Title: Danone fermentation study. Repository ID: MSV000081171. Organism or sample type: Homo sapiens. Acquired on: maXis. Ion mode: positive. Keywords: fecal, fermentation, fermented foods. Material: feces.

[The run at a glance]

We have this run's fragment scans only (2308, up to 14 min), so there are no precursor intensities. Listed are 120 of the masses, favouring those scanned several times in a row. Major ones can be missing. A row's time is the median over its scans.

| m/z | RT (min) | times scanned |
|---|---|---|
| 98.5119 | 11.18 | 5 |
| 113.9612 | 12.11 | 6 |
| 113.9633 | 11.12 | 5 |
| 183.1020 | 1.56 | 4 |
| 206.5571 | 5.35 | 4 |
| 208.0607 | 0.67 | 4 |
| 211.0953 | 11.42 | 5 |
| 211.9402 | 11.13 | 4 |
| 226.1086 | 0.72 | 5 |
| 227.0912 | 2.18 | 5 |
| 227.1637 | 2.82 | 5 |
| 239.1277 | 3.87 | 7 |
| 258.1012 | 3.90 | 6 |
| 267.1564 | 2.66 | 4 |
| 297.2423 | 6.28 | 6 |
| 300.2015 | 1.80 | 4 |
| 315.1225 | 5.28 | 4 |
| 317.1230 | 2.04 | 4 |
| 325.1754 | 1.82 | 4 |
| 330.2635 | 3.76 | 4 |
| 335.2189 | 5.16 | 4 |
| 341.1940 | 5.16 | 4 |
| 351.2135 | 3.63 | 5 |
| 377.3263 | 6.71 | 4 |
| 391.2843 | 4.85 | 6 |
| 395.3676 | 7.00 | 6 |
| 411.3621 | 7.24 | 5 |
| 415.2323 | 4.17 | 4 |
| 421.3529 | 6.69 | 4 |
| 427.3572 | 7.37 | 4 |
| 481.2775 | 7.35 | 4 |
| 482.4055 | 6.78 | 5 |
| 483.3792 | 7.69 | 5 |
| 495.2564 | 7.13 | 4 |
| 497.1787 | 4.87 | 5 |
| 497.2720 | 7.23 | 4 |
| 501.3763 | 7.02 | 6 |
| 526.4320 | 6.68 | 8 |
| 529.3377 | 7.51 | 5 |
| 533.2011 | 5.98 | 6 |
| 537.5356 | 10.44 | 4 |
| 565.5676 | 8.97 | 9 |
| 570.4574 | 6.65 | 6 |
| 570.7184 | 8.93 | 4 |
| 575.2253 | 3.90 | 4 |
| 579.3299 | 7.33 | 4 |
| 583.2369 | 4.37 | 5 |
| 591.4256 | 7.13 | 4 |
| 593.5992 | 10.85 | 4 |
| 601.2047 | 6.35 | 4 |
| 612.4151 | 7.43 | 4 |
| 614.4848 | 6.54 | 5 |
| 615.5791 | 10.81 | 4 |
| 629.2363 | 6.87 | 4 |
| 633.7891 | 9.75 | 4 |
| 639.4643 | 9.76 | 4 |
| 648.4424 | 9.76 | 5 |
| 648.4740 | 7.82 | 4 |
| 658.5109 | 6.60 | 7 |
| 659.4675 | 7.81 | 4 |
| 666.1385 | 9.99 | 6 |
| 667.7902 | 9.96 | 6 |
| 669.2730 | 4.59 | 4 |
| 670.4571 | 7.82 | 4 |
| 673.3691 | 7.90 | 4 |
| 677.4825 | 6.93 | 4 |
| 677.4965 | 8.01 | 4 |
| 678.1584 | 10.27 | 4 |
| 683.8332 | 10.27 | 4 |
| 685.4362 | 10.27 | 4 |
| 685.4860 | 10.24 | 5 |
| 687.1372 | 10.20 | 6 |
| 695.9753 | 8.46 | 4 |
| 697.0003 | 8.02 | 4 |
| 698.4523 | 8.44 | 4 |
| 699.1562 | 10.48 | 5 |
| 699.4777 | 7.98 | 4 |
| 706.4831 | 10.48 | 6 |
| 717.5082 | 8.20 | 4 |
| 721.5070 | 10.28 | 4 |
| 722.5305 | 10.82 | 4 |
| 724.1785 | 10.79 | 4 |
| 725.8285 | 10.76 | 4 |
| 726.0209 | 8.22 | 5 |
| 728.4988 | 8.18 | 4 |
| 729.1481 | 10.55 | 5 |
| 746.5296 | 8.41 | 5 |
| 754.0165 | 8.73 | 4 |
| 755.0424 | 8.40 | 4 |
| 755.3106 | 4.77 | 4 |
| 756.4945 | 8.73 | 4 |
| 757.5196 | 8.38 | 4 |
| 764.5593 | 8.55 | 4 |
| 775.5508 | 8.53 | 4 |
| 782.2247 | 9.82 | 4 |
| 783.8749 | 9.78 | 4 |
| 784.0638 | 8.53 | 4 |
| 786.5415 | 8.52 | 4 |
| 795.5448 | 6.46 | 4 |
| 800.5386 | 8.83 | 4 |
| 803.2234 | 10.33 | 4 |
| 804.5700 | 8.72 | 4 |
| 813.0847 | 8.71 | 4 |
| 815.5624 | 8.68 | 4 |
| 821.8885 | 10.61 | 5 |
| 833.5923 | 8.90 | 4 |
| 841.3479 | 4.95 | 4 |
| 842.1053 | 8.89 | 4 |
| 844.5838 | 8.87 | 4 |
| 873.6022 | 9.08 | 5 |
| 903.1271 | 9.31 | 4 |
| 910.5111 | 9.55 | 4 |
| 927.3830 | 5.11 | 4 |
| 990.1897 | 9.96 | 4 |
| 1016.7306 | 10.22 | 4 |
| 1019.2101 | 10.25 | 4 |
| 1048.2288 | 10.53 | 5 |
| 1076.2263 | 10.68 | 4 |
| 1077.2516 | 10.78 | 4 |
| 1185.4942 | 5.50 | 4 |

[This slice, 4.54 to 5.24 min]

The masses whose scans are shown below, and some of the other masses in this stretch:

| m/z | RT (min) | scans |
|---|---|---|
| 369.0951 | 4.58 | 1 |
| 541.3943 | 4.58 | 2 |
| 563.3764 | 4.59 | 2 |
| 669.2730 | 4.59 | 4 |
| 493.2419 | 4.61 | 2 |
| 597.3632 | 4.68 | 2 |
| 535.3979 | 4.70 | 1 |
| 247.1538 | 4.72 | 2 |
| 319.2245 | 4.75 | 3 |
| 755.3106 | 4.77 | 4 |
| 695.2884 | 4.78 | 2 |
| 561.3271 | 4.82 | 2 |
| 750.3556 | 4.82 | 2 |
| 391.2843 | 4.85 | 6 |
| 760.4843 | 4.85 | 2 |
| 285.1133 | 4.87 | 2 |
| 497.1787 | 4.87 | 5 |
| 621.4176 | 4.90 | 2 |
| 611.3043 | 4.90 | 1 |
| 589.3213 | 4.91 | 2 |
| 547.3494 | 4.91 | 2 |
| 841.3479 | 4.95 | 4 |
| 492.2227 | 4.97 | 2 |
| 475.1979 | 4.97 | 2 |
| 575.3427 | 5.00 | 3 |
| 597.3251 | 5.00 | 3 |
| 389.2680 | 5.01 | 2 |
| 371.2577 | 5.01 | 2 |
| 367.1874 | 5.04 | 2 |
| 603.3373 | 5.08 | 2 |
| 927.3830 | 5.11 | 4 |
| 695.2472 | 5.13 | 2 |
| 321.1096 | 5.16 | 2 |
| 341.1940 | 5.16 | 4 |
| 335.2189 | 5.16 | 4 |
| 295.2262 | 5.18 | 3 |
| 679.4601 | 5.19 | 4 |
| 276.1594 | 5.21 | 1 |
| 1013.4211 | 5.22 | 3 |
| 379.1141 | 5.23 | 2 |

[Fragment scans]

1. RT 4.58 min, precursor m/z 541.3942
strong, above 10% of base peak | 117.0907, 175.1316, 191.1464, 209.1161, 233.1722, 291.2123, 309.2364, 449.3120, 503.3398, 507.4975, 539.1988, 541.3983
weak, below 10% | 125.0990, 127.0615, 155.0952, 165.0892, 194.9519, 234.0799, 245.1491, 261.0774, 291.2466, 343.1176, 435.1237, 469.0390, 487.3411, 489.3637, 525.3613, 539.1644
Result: [M+H]+ of C27H56O10, probably PPG (9), CC(O)COC(C)COC(C)COC(C)COC(C)COC(C)COC(C)COC(C)COC(C)CO.

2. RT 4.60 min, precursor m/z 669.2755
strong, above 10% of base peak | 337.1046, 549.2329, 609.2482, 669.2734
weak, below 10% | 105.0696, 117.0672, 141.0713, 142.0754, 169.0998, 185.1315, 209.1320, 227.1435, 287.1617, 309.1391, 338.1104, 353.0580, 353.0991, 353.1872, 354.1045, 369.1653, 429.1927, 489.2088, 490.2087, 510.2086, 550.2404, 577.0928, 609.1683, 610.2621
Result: Tentative composition C30H46NaO15+. This scan alone may not settle the call.
Peak formulas, by exact mass: m/z 105.0696 C8H9+; m/z 185.1315 C14H17+; m/z 209.1320 C16H17+; m/z 227.1435 C16H19O+; m/z 287.1617 C16H24NaO3+; m/z 369.1653 C20H26NaO5+; m/z 489.2088 C24H34NaO9+; m/z 609.2482 C28H42NaO13+; m/z 669.2734 C30H46NaO15+ (precursor)

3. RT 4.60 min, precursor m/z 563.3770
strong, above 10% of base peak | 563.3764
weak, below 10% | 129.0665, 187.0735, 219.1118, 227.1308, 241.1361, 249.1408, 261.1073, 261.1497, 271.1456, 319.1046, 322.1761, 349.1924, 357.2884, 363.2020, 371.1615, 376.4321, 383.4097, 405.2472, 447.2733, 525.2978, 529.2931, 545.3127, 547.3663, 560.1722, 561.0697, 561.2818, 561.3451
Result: Comes out with scan 1, and the two masses fit one molecule, C27H56O10, as [M+H]+ there and [M+Na]+ here. The ion is then C27H56NaO10+.

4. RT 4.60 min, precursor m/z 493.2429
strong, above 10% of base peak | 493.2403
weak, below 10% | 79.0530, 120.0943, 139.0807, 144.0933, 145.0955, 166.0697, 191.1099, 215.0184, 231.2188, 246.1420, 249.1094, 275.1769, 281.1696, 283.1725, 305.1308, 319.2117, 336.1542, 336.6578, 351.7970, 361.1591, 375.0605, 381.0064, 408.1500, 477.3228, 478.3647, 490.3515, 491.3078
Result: Tentative composition C24H38NaO9+. Another ion of the same compound would help confirm this.

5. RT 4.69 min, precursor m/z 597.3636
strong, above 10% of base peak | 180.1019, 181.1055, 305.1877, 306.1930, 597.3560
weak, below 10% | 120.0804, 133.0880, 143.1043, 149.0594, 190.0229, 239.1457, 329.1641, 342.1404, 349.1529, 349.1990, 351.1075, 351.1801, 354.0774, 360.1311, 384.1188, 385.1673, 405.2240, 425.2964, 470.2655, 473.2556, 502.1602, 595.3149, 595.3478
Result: Tentatively Stercobilinogen, CCC1C(=O)NC(Cc2[nH]c(Cc3[nH]c(CC4NC(=O)C(C)C4CC)c(C)c3CCC(=O)O)c(CCC(=O)O)c2C)C1C (C33H48N4O6, [M+H]+). Class: Tetrapyrroles and derivatives.
Peak formulas, by exact mass: m/z 180.1019 C10H14NO2+; m/z 305.1877 C20H23N3+•
Ranked candidates for C33H48N4O6 [M+H]+: Stercobilinogen, CCC1C(=O)NC(Cc2[nH]c(Cc3[nH]c(CC4NC(=O)C(C)C4CC)c(C)c3CCC(=O)O)c(CCC(=O)O)c2C)C1C 0.68; none of these 0.32

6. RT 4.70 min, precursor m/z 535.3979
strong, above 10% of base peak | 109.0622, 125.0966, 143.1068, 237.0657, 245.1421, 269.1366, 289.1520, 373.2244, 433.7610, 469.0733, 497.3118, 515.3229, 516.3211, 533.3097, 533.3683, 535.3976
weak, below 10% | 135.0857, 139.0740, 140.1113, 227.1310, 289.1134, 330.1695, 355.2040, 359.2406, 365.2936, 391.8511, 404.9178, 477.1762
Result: Low-mass fragments fit 143.1068 C8H15O2+, 125.0966 C8H13O+. Formula: undetermined. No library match.

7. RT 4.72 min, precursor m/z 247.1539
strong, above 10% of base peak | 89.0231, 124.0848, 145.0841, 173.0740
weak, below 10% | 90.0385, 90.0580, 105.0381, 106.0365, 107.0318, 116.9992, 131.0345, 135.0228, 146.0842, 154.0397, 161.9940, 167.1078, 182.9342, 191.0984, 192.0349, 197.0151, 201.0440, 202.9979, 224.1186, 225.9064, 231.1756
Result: Tentative composition C12H23O5+.
Peak formulas, by exact mass: m/z 89.0231 C3H5O3+; m/z 131.0345 C5H7O4+
Ranked candidates for C12H22O5 [M+H]+: butyl 2-(2-butoxy-2-oxoethoxy)acetate, CCCCOC(=O)COCC(=O)OCCCC 0.20; none of these 0.80

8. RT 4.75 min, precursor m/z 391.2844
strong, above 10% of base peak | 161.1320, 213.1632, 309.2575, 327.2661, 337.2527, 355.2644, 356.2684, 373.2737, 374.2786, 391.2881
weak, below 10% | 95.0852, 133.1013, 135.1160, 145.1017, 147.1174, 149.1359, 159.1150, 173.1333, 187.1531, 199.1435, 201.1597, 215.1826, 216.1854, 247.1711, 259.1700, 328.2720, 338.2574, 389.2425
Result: Tentatively 12-Ketolithocholic acid, CC(CCC(=O)O)C1CCC2C3CCC4CC(O)CCC4(C)C3CC(=O)C12C (C24H38O4, [M+H]+).
Peak formulas, by exact mass: m/z 95.0852 C7H11+; m/z 133.1013 C10H13+; m/z 135.1160 C10H15+; m/z 145.1017 C11H13+; m/z 147.1174 C11H15+; m/z 161.1320 C12H17+; m/z 173.1333 C13H17+; m/z 213.1632 C16H21+; m/z 259.1700 C17H23O2+; m/z 309.2575 C23H33+; m/z 337.2527 C24H33O+; m/z 355.2644 C24H35O2+; m/z 373.2737 C24H37O3+; m/z 391.2881 C24H39O4+ (precursor)
Ranked candidates for C24H38O4 [M+H]+: 12-Ketolithocholic acid, CC(CCC(=O)O)C1CCC2C3CCC4CC(O)CCC4(C)C3CC(=O)C12C 0.58; CC(CCC(=O)O)C1CCC2C3CCC4CCCCC4(C)C3C(=O)C(O)C12C 0.07; 3beta-Hydroxy-11-oxo-5beta-cholan-24-oic Acid, CC(CCC(=O)O)C1CCC2C3CCC4CC(O)CCC4(C)C3C(=O)CC12C 0.04; 3a,7k-chenodeoxy-cholic-acid, CC(CCC(=O)O)C1CCC2C3C(=O)CC4CC(O)CCC4(C)C3CCC12C 0.04; 7beta-Hydroxy-12-oxo-5beta-cholan-24-oic Acid, CC(CCC(=O)O)C1CCC2C3C(O)CC4CCCCC4(C)C3CC(=O)C12C 0.04; none of these 0.23

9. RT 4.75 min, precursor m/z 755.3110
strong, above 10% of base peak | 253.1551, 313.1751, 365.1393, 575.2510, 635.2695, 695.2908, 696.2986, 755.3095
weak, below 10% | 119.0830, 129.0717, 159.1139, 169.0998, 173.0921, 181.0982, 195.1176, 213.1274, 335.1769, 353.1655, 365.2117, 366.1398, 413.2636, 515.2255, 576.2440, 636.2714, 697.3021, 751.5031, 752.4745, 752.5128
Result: The ion is C34H52NaO17+. This scan alone may not settle the call.
Peak formulas, by exact mass: m/z 195.1176 C15H15+; m/z 213.1274 C15H17O+; m/z 253.1551 C16H22NaO+; m/z 365.1393 C22H21O5+; m/z 365.2117 C24H29O3+; m/z 413.2636 C24H38NaO4+; m/z 515.2255 C26H36NaO9+; m/z 576.2440 C26H40O14+•; m/z 755.3095 C34H52NaO17+ (precursor)

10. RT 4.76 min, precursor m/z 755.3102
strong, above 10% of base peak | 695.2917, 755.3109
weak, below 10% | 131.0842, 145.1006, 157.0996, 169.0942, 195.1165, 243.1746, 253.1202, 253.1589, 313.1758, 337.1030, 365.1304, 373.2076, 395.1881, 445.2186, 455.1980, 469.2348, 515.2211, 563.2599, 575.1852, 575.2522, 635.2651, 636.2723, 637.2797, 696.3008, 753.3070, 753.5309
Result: Tentative composition C34H52NaO17+.
Peak formulas, by exact mass: m/z 145.1006 C11H13+; m/z 195.1165 C15H15+; m/z 243.1746 C17H23O+; m/z 253.1202 C15H18NaO2+; m/z 253.1589 C18H21O+; m/z 313.1758 C18H26NaO3+; m/z 337.1030 C18H18NaO5+; m/z 373.2076 C15H33O10+; m/z 395.1881 C15H32NaO10+; m/z 445.2186 C23H34NaO7+; m/z 635.2651 C30H44NaO13+; m/z 636.2723 C30H45NaO13+•; m/z 637.2797 C30H46NaO13+; m/z 696.3008 C34H48O15+•; m/z 755.3109 C34H52NaO17+ (precursor)

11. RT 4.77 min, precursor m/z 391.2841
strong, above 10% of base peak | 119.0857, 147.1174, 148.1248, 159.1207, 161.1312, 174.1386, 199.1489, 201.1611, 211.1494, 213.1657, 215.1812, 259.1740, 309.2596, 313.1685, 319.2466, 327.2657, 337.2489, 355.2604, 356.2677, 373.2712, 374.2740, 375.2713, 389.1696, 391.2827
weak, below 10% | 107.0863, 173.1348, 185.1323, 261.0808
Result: The ion is C24H39O4+. This scan alone may not settle the call.

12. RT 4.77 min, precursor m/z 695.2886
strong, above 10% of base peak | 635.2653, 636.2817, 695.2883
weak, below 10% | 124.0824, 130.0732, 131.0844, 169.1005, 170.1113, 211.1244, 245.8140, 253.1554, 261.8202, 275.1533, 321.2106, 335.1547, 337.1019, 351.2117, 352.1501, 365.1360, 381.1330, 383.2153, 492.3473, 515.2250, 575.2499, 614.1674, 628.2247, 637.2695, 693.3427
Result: Tentative composition C32H48NaO15+. This scan alone may not settle the call.

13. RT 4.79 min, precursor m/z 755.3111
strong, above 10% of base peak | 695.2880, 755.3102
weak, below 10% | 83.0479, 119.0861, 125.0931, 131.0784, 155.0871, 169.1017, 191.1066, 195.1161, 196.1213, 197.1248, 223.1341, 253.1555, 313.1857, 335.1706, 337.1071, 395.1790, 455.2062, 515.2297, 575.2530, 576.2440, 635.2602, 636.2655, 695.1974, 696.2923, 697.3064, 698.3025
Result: Tentative composition C34H52NaO17+. This scan alone may not settle the call.
Peak formulas, by exact mass: m/z 119.0861 C9H11+; m/z 125.0931 C6H14NaO+; m/z 169.1017 C13H13+; m/z 191.1066 C12H15O2+; m/z 195.1161 C15H15+; m/z 253.1555 C16H22NaO+; m/z 313.1857 C13H29O8+; m/z 335.1706 C15H27O8+; m/z 337.1071 C20H17O5+; m/z 455.2062 C24H32NaO7+; m/z 515.2297 C19H40NaO14+; m/z 636.2655 C28H44O16+•; m/z 695.2880 C32H48NaO15+; m/z 755.3102 C34H52NaO17+ (precursor)

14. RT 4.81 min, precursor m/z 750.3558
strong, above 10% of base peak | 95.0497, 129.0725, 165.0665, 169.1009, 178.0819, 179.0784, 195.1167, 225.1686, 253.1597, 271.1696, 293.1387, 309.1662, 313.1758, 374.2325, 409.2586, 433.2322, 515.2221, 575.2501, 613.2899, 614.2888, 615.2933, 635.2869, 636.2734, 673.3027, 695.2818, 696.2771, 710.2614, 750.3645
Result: Tentative composition C34H56NO17+. Another ion of the same compound would help confirm this.
Peak formulas, by exact mass: m/z 95.0497 C6H7O+; m/z 169.1009 C13H13+; m/z 195.1167 C15H15+; m/z 253.1597 C18H21O+; m/z 271.1696 C18H23O2+; m/z 293.1387 C16H21O5+; m/z 374.2325 C22H32NO4+; m/z 409.2586 C23H37O6+; m/z 433.2322 C20H35NO9+•; m/z 613.2899 C33H43NO10+•; m/z 635.2869 C29H47O15+; m/z 673.3027 C32H49O15+

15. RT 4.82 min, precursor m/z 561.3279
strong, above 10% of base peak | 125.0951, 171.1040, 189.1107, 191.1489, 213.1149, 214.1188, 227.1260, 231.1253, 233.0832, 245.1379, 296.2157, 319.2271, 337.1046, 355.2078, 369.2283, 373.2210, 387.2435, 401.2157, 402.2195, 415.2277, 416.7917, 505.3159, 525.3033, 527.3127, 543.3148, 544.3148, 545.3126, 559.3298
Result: Tentative composition C28H49O11+. This scan alone may not settle the call.

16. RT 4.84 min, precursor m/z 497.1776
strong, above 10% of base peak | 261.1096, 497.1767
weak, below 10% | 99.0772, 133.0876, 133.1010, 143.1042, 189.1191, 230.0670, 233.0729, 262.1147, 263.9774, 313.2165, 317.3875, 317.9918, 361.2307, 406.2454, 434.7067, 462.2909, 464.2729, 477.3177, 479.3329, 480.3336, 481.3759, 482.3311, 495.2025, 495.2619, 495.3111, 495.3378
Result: Tentative composition C25H30NaO9+.

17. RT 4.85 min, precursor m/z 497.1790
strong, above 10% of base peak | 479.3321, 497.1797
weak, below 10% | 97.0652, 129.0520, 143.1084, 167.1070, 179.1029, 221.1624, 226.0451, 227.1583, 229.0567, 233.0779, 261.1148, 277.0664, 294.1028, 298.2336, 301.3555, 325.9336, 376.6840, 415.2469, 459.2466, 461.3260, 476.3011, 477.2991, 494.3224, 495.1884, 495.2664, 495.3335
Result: Tentative composition C25H30NaO9+. This scan alone may not settle the call.

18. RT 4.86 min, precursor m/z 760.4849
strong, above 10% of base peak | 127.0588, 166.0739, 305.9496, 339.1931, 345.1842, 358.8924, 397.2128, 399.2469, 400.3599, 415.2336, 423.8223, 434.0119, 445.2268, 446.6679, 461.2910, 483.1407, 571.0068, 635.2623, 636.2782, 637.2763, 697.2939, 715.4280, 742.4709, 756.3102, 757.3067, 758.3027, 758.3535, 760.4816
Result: Neutral losses: C2H7N to 715.4280. Formula: undetermined. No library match.

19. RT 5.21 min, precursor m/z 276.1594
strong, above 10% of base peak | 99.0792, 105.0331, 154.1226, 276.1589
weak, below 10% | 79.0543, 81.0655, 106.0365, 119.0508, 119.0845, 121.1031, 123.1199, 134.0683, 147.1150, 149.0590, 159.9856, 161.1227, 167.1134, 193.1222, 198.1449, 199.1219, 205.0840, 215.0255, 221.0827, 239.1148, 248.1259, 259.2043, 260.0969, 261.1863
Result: Ion C16H22NO3+, likely [M+H]+ of C16H21NO3; structure open.
Peak formulas, by exact mass: m/z 79.0543 C6H7+; m/z 105.0331 C7H5O+; m/z 119.0845 C9H11+; m/z 149.0590 C9H9O2+; m/z 154.1226 C9H16NO+; m/z 193.1222 C12H17O2+; m/z 276.1589 C16H22NO3+ (precursor)

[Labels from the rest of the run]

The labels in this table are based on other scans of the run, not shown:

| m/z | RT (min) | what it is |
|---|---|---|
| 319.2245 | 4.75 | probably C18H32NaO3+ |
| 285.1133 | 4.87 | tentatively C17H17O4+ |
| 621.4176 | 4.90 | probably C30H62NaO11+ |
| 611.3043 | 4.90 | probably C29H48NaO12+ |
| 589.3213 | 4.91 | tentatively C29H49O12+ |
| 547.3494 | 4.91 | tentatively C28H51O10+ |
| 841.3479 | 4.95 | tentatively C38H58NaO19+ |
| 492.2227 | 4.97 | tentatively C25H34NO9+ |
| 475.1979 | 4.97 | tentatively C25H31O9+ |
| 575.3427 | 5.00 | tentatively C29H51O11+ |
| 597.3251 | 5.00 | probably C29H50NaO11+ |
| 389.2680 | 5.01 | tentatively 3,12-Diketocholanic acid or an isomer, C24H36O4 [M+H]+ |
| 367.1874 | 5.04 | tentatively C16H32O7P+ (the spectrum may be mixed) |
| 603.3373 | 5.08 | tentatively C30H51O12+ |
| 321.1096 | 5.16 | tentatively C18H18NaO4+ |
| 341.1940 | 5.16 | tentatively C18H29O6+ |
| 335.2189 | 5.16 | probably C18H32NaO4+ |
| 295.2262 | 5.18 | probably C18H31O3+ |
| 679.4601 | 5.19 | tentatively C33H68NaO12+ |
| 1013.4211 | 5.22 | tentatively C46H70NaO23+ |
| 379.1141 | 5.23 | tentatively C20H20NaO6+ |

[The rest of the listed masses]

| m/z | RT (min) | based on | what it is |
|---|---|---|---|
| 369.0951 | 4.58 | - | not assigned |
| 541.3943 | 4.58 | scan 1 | likely PPG (9), C27H56O10 [M+H]+, usually a lab contaminant |
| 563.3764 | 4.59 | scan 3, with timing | probably [M+Na]+ of the molecule that gives 541.3943 (likely PPG (9)), usually a lab contaminant |
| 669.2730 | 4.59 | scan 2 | tentatively C30H46NaO15+ |
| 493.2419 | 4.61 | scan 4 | tentatively C24H38NaO9+ |
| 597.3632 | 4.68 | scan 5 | tentatively Stercobilinogen, C33H48N4O6 [M+H]+ |
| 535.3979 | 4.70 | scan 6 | not assigned |
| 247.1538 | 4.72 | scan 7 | tentatively C12H23O5+ |
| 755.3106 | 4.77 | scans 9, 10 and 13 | probably C34H52NaO17+ |
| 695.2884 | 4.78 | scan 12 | tentatively C32H48NaO15+ |
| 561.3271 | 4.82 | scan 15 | tentatively C28H49O11+ |
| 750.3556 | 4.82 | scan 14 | tentatively C34H56NO17+ |
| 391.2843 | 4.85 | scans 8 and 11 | tentatively 12-Ketolithocholic acid, C24H38O4 [M+H]+ |
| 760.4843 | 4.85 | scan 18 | not assigned |
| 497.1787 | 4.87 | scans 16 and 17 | tentatively C25H30NaO9+ |
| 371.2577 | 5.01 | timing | probably [M+H-H2O]+ of the molecule that gives 389.2680 (tentatively 3,12-Diketocholanic acid or an isomer) |
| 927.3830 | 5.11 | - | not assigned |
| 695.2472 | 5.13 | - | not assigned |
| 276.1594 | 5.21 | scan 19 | probably C16H21NO3 [M+H]+ |

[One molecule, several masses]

- At 4.58 min, 2 masses probably come from one molecule, likely PPG (9) (C27H56O10), usually a lab contaminant: 541.3943 [M+H]+ and 563.3764 [M+Na]+.
- At 5.01 min, 2 masses probably come from one molecule, tentatively 3,12-Diketocholanic acid or an isomer (C24H36O4): 389.2680 [M+H]+ and 371.2577 [M+H-H2O]+.